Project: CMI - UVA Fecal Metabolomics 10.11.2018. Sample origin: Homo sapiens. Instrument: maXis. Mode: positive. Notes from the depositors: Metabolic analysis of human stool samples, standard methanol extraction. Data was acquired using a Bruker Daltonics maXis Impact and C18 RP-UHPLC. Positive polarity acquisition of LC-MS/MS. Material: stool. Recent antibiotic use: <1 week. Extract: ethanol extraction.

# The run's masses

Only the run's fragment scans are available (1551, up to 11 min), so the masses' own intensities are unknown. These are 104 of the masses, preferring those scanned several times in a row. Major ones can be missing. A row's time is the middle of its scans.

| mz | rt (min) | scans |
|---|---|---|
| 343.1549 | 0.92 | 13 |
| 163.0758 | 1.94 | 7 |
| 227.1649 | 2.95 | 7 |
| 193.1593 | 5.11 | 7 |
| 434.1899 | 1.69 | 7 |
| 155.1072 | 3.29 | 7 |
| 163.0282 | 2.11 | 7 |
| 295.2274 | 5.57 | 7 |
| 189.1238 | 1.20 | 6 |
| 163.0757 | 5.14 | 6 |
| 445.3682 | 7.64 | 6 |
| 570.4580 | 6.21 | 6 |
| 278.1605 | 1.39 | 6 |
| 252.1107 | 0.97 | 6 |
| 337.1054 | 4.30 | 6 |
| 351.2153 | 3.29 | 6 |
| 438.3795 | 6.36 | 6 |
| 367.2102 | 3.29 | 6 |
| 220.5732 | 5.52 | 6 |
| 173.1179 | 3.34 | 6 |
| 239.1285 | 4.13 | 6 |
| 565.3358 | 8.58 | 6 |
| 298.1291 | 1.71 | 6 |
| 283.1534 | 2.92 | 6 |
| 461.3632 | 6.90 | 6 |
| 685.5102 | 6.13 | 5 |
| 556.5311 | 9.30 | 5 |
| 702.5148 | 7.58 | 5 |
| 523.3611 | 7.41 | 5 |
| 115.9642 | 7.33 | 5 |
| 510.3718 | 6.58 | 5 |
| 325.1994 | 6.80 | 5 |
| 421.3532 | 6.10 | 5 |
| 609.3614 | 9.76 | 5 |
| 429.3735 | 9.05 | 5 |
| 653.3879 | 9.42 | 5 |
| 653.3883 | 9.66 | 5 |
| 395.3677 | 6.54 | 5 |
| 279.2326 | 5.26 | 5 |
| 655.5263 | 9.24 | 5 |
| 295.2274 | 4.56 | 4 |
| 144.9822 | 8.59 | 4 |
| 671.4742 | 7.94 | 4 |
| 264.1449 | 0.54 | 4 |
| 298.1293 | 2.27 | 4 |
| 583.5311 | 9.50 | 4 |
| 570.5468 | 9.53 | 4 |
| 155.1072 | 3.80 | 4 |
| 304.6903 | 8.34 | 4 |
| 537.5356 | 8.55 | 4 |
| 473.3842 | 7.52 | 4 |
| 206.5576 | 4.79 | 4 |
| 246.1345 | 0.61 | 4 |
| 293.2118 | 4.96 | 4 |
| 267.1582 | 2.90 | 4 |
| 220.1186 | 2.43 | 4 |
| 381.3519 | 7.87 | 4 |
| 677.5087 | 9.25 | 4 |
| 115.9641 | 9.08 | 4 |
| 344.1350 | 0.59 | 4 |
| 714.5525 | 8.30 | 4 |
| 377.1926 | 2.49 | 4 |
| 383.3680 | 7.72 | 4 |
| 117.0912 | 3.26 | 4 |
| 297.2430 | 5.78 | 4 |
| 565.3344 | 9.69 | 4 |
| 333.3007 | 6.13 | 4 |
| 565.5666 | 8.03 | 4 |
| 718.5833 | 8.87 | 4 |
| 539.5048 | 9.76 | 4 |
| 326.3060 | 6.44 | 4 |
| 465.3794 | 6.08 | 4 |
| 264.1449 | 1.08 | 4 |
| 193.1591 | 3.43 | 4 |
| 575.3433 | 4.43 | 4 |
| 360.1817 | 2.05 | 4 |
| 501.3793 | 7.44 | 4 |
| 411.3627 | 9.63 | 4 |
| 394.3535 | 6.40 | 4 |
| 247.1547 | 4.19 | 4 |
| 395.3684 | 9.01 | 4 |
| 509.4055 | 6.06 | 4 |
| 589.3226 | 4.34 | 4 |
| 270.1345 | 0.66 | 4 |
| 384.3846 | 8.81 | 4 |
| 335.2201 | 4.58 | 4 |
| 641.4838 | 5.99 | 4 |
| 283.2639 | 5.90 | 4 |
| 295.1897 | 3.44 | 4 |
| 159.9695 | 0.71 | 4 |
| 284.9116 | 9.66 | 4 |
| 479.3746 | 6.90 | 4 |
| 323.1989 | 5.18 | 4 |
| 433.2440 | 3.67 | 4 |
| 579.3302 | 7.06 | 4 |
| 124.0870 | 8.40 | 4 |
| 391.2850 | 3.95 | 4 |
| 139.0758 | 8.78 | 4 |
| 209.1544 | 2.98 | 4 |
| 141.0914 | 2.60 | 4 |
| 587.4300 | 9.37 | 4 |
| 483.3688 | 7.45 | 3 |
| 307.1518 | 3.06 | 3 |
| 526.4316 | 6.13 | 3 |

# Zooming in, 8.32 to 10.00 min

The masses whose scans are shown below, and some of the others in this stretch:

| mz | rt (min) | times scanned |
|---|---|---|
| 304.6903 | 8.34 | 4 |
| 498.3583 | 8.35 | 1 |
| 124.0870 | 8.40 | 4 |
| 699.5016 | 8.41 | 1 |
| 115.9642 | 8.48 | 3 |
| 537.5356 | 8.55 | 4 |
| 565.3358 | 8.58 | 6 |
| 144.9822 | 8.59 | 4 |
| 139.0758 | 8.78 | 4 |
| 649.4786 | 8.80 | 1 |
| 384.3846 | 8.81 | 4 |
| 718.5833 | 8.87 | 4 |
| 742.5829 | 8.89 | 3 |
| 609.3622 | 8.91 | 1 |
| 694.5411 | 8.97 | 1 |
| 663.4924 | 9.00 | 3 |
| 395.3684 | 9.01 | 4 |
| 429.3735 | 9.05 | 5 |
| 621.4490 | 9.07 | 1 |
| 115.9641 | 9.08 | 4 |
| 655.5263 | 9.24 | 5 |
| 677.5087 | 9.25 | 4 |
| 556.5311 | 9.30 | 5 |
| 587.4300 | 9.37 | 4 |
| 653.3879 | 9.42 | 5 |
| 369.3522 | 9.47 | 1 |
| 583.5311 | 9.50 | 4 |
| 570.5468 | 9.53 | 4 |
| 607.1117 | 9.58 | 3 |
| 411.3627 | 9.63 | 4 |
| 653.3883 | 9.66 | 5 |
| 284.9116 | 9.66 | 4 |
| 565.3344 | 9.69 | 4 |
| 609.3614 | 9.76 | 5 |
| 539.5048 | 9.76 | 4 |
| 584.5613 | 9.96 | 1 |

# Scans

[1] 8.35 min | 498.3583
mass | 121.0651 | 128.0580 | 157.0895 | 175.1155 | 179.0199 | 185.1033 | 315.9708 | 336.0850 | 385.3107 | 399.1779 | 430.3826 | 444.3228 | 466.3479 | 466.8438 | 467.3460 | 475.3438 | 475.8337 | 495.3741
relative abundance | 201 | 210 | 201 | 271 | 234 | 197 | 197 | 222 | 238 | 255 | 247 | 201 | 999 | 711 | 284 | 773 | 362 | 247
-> Ion formula probably C31H48NO4+. Some main peaks are unassigned, so the spectrum may be mixed.

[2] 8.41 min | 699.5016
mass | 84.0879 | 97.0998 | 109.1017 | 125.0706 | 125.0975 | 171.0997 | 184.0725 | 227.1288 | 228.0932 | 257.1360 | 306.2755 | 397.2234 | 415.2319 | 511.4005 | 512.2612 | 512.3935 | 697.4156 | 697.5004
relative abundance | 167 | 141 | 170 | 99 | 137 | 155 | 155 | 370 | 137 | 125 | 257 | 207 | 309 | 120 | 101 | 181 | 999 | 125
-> Small ions: 109.1017 C8H13+. Formula: undetermined. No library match.

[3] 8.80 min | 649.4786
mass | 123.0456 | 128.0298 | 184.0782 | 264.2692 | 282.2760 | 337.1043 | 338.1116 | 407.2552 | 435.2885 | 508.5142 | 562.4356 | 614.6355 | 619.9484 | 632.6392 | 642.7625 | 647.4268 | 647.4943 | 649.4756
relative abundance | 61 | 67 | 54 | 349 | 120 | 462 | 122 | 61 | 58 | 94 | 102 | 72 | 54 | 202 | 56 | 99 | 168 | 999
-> The ion is C35H66N2NaO7+. This ion alone may not settle the call.

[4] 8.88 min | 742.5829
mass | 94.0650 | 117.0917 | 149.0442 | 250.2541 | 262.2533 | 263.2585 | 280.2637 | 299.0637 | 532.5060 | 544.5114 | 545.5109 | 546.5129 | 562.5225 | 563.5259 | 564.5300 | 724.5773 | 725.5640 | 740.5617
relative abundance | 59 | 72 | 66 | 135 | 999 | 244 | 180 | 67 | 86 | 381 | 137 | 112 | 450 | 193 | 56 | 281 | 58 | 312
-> Likely formula C42H79NO9 ([M+H]+, ion C42H80NO9+). Confidence 0.94. Class: Sphingolipids.
Peak formulas, by exact mass: 94.0650: C6H8N+; 117.0917: C6H13O2+; 149.0442: C5H9O5+; 250.2541: C17H32N+; 262.2533: C18H32N+; 280.2637: C18H34NO+; 544.5114: C36H66NO2+

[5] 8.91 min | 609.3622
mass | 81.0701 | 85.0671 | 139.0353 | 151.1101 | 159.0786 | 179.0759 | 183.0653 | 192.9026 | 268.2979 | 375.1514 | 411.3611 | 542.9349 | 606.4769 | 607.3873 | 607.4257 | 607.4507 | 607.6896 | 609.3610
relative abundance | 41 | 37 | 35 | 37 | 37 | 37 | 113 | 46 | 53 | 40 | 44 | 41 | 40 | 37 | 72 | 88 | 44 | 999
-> Small ions: 81.0701 C6H9+. Formula: undetermined. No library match.

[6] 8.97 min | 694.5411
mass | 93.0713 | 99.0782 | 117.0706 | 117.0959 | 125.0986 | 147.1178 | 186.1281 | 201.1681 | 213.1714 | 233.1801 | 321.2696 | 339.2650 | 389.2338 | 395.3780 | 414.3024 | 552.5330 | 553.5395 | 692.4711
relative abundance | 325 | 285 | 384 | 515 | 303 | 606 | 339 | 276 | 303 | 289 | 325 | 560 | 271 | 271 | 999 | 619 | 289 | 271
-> Ion formula probably C44H72NO5+. A better scan would help confirm this.

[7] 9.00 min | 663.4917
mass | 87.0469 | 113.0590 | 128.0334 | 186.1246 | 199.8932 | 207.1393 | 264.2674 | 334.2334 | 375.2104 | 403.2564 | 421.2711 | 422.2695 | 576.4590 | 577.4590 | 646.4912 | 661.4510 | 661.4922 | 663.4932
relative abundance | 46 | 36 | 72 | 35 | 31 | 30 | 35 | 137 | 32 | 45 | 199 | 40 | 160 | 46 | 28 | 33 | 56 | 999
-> The ion is C36H68N2NaO7+. This ion alone may not settle the call.

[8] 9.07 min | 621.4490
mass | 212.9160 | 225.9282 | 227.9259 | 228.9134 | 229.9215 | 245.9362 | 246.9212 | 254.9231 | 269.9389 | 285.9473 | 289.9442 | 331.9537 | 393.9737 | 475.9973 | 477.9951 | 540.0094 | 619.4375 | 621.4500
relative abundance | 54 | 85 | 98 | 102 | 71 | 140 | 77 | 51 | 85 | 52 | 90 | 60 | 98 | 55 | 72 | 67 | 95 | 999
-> Ion formula probably C38H62NaO5+. This ion alone may not settle the call.

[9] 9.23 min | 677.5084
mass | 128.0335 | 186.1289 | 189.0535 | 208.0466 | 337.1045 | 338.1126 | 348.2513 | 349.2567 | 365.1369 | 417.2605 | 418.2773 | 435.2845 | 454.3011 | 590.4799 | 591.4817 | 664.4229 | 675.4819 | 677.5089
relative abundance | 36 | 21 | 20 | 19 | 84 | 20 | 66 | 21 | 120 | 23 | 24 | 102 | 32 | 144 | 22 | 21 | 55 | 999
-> Likely formula C37H70N2O7 ([M+Na]+, ion C37H70N2NaO7+). Confidence 0.93. Class: Carboxylic acids and derivatives. This ion alone may not settle the call.
Peak formulas, by exact mass: 128.0335: C5H6NO3+; 186.1289: C13H16N+; 208.0466: C7H9N2NaO4+•; 348.2513: C19H35NNaO3+; 418.2773: C19H41NNaO7+; 435.2845: C22H40N2NaO5+; 590.4799: C36H64NO5+; 677.5089: C37H70N2NaO7+ precursor

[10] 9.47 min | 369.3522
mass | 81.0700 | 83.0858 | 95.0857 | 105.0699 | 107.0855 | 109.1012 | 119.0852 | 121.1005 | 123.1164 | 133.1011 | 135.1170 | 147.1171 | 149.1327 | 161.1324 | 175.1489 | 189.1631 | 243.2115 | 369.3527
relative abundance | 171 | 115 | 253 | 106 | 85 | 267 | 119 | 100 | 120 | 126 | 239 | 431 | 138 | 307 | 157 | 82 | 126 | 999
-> The ion is C27H45+. Confidence 1.00. Class: Steroids and steroid derivatives. May be an in-source fragment.
Peak formulas, by exact mass: 81.0700: C6H9+; 83.0858: C6H11+; 95.0857: C7H11+; 105.0699: C8H9+; 107.0855: C8H11+; 109.1012: C8H13+; 119.0852: C9H11+; 121.1005: C9H13+; 123.1164: C9H15+; 133.1011: C10H13+; 135.1170: C10H15+; 147.1171: C11H15+; 149.1327: C11H17+; 161.1324: C12H17+; 175.1489: C13H19+; 189.1631: C14H21+; 243.2115: C18H27+; 369.3527: C27H45+ precursor

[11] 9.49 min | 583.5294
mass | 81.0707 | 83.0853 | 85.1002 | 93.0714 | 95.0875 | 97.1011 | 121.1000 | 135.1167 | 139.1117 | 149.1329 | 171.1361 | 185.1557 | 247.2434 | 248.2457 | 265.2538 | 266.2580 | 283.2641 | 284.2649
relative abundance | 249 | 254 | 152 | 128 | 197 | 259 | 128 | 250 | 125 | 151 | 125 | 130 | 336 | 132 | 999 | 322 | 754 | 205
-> Likely formula C36H70O5 ([M+H]+, ion C36H71O5+). Confidence 0.93. Class: Fatty Acyls.
Peak formulas, by exact mass: 81.0707: C6H9+; 83.0853: C6H11+; 97.1011: C7H13+; 135.1167: C10H15+; 139.1117: C9H15O+; 149.1329: C11H17+; 265.2538: C18H33O+; 283.2641: C18H35O2+
Structure candidates for C36H70O5 [M+H]+, most likely first: 12-(12-hydroxyoctadecanoyloxy)octadecanoic acid, CCCCCCC(O)CCCCCCCCCCC(=O)OC(CCCCCC)CCCCCCCCCCC(=O)O: 0.13; 12-(7-hydroxyoctadecanoyloxy)octadecanoic acid, CCCCCCCCCCCC(O)CCCCCC(=O)OC(CCCCCC)CCCCCCCCCCC(=O)O: 0.06; something else: 0.81

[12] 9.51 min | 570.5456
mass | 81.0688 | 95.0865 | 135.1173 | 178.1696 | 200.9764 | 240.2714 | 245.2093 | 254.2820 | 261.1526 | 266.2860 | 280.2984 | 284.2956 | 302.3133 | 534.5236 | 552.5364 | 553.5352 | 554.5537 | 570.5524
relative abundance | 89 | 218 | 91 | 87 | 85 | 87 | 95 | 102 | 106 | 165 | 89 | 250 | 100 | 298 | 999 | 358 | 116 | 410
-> Tentatively the lipid Cer 35:0;O3 (C35H71NO4, [M+H]+). Confidence 0.58.
Peak formulas, by exact mass: 95.0865: C7H11+; 135.1173: C10H15+; 284.2956: C18H38NO+; 534.5236: C35H68NO2+; 552.5364: C35H70NO3+; 570.5524: C35H72NO4+ precursor

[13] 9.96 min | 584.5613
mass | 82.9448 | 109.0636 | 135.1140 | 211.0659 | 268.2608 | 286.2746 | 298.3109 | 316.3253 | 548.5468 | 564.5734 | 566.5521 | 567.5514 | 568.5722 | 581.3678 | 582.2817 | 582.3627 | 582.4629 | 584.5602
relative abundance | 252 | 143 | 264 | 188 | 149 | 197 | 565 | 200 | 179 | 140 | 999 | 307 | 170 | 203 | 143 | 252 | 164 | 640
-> The ion is C36H74NO4+. Some main peaks are unassigned, so the spectrum may be mixed.

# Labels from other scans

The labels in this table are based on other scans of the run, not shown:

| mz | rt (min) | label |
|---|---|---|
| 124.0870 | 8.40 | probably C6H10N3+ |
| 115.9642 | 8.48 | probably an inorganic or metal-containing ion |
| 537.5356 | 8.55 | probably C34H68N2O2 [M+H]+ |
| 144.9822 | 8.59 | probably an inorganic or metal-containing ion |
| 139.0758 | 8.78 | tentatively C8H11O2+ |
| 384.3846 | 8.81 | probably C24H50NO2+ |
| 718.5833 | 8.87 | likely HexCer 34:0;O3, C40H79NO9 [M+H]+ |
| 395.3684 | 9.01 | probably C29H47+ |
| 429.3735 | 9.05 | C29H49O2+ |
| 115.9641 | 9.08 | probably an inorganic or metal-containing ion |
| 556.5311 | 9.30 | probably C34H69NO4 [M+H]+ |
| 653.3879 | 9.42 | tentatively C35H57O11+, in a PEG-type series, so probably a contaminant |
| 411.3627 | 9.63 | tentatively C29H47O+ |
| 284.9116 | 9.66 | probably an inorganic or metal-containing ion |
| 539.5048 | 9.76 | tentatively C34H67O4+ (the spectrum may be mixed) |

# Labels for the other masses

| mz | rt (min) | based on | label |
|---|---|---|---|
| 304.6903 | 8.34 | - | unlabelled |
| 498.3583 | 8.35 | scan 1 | tentatively C31H48NO4+ (the spectrum may be mixed) |
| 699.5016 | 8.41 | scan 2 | unlabelled |
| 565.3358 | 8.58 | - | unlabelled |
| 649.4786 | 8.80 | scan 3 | probably C35H66N2NaO7+ |
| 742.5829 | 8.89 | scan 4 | probably C42H79NO9 [M+H]+ |
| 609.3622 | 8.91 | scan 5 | unlabelled |
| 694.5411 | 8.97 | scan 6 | tentatively C44H72NO5+ |
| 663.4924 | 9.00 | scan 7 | probably C36H68N2NaO7+ |
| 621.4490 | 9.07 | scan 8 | tentatively C38H62NaO5+ |
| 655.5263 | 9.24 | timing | probably [M+H]+ of the molecule that gives 677.5087 (C37H70N2O7) |
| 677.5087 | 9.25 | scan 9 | probably C37H70N2O7 [M+Na]+ |
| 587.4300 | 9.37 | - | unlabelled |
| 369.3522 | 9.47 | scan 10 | C27H45+ |
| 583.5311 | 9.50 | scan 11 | probably C36H70O5 [M+H]+ |
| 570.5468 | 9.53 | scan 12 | tentatively Cer 35:0;O3, C35H71NO4 [M+H]+ |
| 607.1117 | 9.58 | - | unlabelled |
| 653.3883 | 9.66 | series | likely an ethoxylated polymer, in a series with steps of C2H4O |
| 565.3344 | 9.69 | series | likely an ethoxylated polymer, in a series with steps of C2H4O |
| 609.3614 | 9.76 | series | likely an ethoxylated polymer, in a series with steps of C2H4O |
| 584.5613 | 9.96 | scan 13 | probably C36H74NO4+ (the spectrum may be mixed) |

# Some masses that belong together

- At 9.25 min, 2 masses probably come from one molecule, C37H70N2O7: 677.5087 [M+Na]+ and 655.5263 [M+H]+.